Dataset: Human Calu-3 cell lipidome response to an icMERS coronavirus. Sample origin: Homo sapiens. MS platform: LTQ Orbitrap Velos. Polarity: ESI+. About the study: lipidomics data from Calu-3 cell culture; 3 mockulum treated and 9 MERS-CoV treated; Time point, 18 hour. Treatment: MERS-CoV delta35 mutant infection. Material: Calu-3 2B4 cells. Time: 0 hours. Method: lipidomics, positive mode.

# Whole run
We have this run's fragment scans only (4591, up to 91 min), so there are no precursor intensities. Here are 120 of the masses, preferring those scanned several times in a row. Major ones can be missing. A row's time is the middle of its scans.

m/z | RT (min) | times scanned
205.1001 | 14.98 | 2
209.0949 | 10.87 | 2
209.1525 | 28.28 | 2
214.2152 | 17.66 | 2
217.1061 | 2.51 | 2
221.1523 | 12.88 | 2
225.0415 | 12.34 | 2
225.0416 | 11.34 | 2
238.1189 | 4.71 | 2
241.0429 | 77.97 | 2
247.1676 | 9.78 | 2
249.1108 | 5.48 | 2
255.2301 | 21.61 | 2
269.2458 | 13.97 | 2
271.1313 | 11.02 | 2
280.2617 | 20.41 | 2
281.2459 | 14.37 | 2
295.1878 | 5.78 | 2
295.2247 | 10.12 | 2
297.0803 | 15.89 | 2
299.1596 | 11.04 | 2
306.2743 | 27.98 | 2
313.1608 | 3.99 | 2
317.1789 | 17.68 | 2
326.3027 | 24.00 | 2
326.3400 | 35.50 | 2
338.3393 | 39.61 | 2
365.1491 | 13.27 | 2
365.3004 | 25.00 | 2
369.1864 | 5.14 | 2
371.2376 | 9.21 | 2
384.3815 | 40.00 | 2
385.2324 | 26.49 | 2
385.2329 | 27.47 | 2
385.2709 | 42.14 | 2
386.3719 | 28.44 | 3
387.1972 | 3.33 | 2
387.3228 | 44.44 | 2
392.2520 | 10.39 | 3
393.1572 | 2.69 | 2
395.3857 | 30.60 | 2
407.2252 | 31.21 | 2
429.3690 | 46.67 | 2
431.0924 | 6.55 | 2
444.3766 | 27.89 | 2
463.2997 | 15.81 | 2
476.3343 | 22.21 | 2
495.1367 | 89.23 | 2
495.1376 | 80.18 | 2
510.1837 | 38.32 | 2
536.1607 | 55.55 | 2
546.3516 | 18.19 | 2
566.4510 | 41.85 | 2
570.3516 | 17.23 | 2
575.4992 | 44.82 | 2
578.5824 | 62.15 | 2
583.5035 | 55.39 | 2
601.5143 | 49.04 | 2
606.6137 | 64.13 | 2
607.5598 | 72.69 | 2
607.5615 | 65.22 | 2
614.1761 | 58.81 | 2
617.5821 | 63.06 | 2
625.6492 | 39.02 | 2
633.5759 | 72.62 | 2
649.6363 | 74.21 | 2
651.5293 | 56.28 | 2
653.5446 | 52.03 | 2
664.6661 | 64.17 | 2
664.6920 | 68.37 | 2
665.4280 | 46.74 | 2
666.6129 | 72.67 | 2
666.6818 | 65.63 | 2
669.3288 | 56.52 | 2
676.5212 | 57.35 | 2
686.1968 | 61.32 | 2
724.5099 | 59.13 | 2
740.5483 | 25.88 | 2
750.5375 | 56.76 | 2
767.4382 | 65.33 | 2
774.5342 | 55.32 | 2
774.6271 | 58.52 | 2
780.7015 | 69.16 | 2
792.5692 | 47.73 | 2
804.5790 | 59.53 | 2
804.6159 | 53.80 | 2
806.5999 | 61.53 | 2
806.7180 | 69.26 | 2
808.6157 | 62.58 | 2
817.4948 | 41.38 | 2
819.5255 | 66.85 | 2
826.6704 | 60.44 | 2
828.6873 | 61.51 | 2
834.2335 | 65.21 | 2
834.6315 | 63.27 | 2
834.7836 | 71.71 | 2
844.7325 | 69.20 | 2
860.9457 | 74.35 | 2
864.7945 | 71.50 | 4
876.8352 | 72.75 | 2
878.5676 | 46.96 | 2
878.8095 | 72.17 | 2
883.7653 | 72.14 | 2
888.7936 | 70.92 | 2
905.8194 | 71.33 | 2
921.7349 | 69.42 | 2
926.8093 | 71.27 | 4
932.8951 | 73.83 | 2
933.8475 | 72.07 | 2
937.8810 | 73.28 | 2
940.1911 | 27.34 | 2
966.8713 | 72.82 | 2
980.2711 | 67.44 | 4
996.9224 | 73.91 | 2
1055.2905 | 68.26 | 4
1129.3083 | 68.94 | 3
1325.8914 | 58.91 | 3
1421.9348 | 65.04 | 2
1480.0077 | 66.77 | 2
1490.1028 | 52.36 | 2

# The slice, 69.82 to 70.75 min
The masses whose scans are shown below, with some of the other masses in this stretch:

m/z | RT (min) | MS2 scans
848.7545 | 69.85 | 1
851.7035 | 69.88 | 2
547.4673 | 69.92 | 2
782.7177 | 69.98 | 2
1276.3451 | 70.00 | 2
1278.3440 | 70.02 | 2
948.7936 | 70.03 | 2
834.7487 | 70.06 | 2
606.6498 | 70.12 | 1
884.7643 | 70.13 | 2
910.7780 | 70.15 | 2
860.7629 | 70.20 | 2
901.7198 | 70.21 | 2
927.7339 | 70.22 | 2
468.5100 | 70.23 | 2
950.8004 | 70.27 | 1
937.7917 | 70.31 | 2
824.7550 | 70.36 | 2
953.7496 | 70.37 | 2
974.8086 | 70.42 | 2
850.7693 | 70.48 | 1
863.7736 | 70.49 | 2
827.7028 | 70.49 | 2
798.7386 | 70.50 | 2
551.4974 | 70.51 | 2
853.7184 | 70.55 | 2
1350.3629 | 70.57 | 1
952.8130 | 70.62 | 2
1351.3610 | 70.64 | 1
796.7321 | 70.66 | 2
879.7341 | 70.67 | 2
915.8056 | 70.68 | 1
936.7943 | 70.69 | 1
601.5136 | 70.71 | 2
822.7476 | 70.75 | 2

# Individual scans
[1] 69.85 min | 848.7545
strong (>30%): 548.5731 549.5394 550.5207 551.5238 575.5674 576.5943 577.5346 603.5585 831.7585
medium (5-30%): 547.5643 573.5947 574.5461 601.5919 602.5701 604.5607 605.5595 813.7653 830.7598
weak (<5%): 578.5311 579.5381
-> Ion formula probably C53H100NO6+. What was isolated is the M+2 isotope of that ion.

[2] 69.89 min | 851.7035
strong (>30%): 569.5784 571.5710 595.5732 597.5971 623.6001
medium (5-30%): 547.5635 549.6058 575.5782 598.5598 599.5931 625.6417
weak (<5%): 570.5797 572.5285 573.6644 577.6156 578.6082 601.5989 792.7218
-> Ion formula C53H96NaO6+; adduct and structure open. A better scan would help confirm this.

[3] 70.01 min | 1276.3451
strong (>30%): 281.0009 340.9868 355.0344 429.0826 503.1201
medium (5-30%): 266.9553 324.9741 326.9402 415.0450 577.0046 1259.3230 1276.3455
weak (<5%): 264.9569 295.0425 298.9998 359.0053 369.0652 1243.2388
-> Reads as siloxane background ion. A better scan would help confirm this. Confidence 0.93.

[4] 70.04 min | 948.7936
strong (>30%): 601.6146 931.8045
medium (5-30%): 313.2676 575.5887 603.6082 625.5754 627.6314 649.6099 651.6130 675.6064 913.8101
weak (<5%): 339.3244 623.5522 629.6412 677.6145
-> Ion formula probably C61H106NO6+. Confidence 0.82. Likely class: Glycerolipids.
Assigned peaks: 675.6064: C47H79O2+; 649.6099: C42H81O4+; 627.6314: C43H81NO+•; 625.5754: C39H77O5+

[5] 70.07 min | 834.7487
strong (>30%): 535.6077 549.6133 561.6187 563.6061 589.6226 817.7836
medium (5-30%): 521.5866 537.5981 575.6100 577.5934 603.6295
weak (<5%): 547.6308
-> Ion formula C52H100NO6+; adduct and structure open. A better scan would help confirm this.

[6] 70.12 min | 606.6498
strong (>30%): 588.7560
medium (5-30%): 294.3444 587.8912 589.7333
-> Reads as inorganic or metal-containing ion. A better scan would help confirm this. Confidence 0.78.

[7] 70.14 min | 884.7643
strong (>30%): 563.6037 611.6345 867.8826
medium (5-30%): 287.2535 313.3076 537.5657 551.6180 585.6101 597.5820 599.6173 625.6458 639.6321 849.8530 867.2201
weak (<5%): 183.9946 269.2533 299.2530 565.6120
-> Ion formula probably C56H102NO6+.

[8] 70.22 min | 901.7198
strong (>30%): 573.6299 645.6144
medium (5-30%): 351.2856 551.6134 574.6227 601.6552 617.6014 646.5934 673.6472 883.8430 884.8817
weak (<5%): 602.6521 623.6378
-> Ion formula probably C57H98NaO6+.
Assigned peaks: 617.6014: C45H77+; 573.6299: C41H81+; 351.2856: C20H40NaO3+

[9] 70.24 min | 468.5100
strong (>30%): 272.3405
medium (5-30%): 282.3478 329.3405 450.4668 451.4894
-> Ion formula C31H66NO+; adduct and structure open. A better scan would help confirm this. Some main peaks are unassigned, so the spectrum may be mixed.

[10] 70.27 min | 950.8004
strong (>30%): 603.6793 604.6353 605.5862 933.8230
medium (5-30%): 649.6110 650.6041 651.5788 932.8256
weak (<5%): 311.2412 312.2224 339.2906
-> Ion formula probably C61H106NO6+. What was isolated is the M+2 isotope of that ion. Confidence 0.76.

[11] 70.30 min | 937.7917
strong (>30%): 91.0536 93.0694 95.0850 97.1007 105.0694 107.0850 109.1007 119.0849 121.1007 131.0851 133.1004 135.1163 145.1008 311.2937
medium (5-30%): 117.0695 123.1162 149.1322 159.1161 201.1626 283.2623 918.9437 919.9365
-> Ion formula probably C59H105N2O6+. This ion alone may not settle the call. Confidence 0.70.
Assigned peaks: 311.2937: C20H39O2+; 283.2623: C18H35O2+; 201.1626: C15H21+; 159.1161: C12H15+; 149.1322: C11H17+; 145.1008: C11H13+; 135.1163: C10H15+; 133.1004: C10H13+; 131.0851: C10H11+; 123.1162: C9H15+; 121.1007: C9H13+; 119.0849: C9H11+; 117.0695: C9H9+; 109.1007: C8H13+; 107.0850: C8H11+; 105.0694: C8H9+; 97.1007: C7H13+; 95.0850: C7H11+; 93.0694: C7H9+; 91.0536: C7H7+

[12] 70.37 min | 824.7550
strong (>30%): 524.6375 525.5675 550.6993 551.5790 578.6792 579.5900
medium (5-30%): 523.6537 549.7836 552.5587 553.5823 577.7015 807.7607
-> Ion formula probably C51H100NO6+. What was isolated is the M+2 isotope of that ion.

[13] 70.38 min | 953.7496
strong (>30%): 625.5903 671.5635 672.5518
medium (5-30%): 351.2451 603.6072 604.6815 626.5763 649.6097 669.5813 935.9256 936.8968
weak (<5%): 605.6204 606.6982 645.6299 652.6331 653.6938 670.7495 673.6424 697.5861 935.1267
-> Ion formula C61H102NaO6+; adduct and structure open. A better scan would help confirm this.

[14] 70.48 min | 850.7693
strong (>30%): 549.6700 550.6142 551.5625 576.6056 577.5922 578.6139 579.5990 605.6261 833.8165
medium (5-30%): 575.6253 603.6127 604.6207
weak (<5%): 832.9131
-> Ion formula probably C53H102NO6+. What was isolated is the M+2 isotope of that ion.

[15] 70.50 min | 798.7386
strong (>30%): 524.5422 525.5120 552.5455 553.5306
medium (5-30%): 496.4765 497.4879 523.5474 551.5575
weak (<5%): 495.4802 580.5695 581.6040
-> Ion formula probably C49H98NO6+. What was isolated is the M+2 isotope of that ion.

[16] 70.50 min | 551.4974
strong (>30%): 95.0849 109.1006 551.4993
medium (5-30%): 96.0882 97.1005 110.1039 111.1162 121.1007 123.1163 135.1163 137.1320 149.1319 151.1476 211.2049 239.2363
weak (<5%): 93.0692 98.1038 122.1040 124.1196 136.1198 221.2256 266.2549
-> Ion formula probably C35H67O4+. A better scan would help confirm this. Confidence 0.70.
Assigned peaks: 551.4993: C35H67O4+ precursor; 239.2363: C16H31O+; 221.2256: C16H29+; 211.2049: C14H27O+; 151.1476: C11H19+; 149.1319: C11H17+; 137.1320: C10H17+; 135.1163: C10H15+; 123.1163: C9H15+; 121.1007: C9H13+; 111.1162: C8H15+; 109.1006: C8H13+; 97.1005: C7H13+; 95.0849: C7H11+; 93.0692: C7H9+

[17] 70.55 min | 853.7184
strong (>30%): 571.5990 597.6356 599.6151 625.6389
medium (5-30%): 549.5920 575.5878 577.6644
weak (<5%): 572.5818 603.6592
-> Ion formula C53H98NaO6+; adduct and structure open. A better scan would help confirm this.

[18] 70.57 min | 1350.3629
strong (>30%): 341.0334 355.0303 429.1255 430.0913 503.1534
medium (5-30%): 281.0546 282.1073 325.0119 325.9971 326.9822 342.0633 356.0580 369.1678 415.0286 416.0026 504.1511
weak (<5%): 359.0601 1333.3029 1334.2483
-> Reads as siloxane background ion. A better scan would help confirm this. Confidence 0.93.

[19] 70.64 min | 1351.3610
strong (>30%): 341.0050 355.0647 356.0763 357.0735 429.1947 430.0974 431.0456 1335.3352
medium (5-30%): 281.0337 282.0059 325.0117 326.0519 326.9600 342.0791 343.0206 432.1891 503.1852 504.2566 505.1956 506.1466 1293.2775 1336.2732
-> Reads as siloxane background ion. A better scan would help confirm this. Confidence 0.93.

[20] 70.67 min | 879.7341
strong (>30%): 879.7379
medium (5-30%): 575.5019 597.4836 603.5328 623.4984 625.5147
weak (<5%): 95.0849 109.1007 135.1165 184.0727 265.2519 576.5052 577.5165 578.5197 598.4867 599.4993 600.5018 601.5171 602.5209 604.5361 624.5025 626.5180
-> Likely formula C55H100O6 ([M+Na]+, ion C55H100NaO6+). Confidence 0.97. Likely class: Glycerolipids.
Assigned peaks: 879.7379: C55H100NaO6+ precursor; 623.4984: C39H68NaO4+; 575.5019: C37H67O4+; 265.2519: C18H33O+; 135.1165: C10H15+; 109.1007: C8H13+; 95.0849: C7H11+

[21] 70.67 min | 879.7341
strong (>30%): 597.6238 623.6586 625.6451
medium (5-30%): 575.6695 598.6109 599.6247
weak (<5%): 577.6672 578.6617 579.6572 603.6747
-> Ion formula C55H100NaO6+; adduct and structure open. A better scan would help confirm this.

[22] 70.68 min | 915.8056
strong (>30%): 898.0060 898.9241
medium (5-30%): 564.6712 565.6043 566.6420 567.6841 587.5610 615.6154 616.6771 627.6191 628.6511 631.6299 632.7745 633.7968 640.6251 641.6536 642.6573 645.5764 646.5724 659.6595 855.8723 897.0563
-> Ion formula probably C57H107N2O6+. This ion alone may not settle the call.

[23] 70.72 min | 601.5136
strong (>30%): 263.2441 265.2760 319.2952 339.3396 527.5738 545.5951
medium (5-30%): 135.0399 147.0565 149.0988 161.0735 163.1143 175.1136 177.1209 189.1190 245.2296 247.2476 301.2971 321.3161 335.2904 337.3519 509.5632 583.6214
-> Ion formula probably C39H69O4+. A better scan would help confirm this. Some main peaks are unassigned, so the spectrum may be mixed.

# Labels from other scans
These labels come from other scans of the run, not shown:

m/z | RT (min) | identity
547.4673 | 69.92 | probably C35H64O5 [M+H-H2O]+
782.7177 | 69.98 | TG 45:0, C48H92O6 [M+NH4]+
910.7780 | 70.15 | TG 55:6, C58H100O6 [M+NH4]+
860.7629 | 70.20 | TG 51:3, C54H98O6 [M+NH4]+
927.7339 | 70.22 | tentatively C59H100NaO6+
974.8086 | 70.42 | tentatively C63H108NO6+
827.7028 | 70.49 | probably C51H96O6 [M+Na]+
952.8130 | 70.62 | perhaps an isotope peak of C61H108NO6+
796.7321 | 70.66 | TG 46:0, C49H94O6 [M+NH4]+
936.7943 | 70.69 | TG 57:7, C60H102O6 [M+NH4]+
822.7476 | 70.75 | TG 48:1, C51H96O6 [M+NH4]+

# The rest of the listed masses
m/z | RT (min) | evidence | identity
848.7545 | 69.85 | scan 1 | perhaps an isotope peak of C53H100NO6+
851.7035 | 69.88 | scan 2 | probably C53H96NaO6+
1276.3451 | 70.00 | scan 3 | probably a siloxane background ion
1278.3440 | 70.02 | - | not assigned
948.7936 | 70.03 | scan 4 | tentatively C61H106NO6+
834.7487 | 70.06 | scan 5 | probably C52H100NO6+
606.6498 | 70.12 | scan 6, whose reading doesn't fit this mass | not assigned
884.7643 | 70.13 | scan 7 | tentatively C56H102NO6+
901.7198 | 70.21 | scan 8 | tentatively C57H98NaO6+
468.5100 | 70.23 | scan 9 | probably C31H66NO+ (the spectrum may be mixed)
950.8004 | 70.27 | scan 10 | perhaps an isotope peak of C61H106NO6+
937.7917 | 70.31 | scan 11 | tentatively C59H105N2O6+
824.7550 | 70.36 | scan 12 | perhaps an isotope peak of C51H100NO6+
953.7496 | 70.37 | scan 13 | probably C61H102NaO6+
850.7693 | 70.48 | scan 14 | perhaps an isotope peak of C53H102NO6+
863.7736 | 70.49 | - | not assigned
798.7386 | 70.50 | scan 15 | perhaps an isotope peak of C49H98NO6+
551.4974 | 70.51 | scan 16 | tentatively C35H67O4+
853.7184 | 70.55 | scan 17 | probably C53H98NaO6+
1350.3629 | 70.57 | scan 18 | probably a siloxane background ion
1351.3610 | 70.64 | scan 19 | probably a siloxane background ion
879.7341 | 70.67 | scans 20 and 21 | probably C55H100O6 [M+Na]+
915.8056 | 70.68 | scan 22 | tentatively C57H107N2O6+
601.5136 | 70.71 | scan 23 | tentatively C39H69O4+ (the spectrum may be mixed)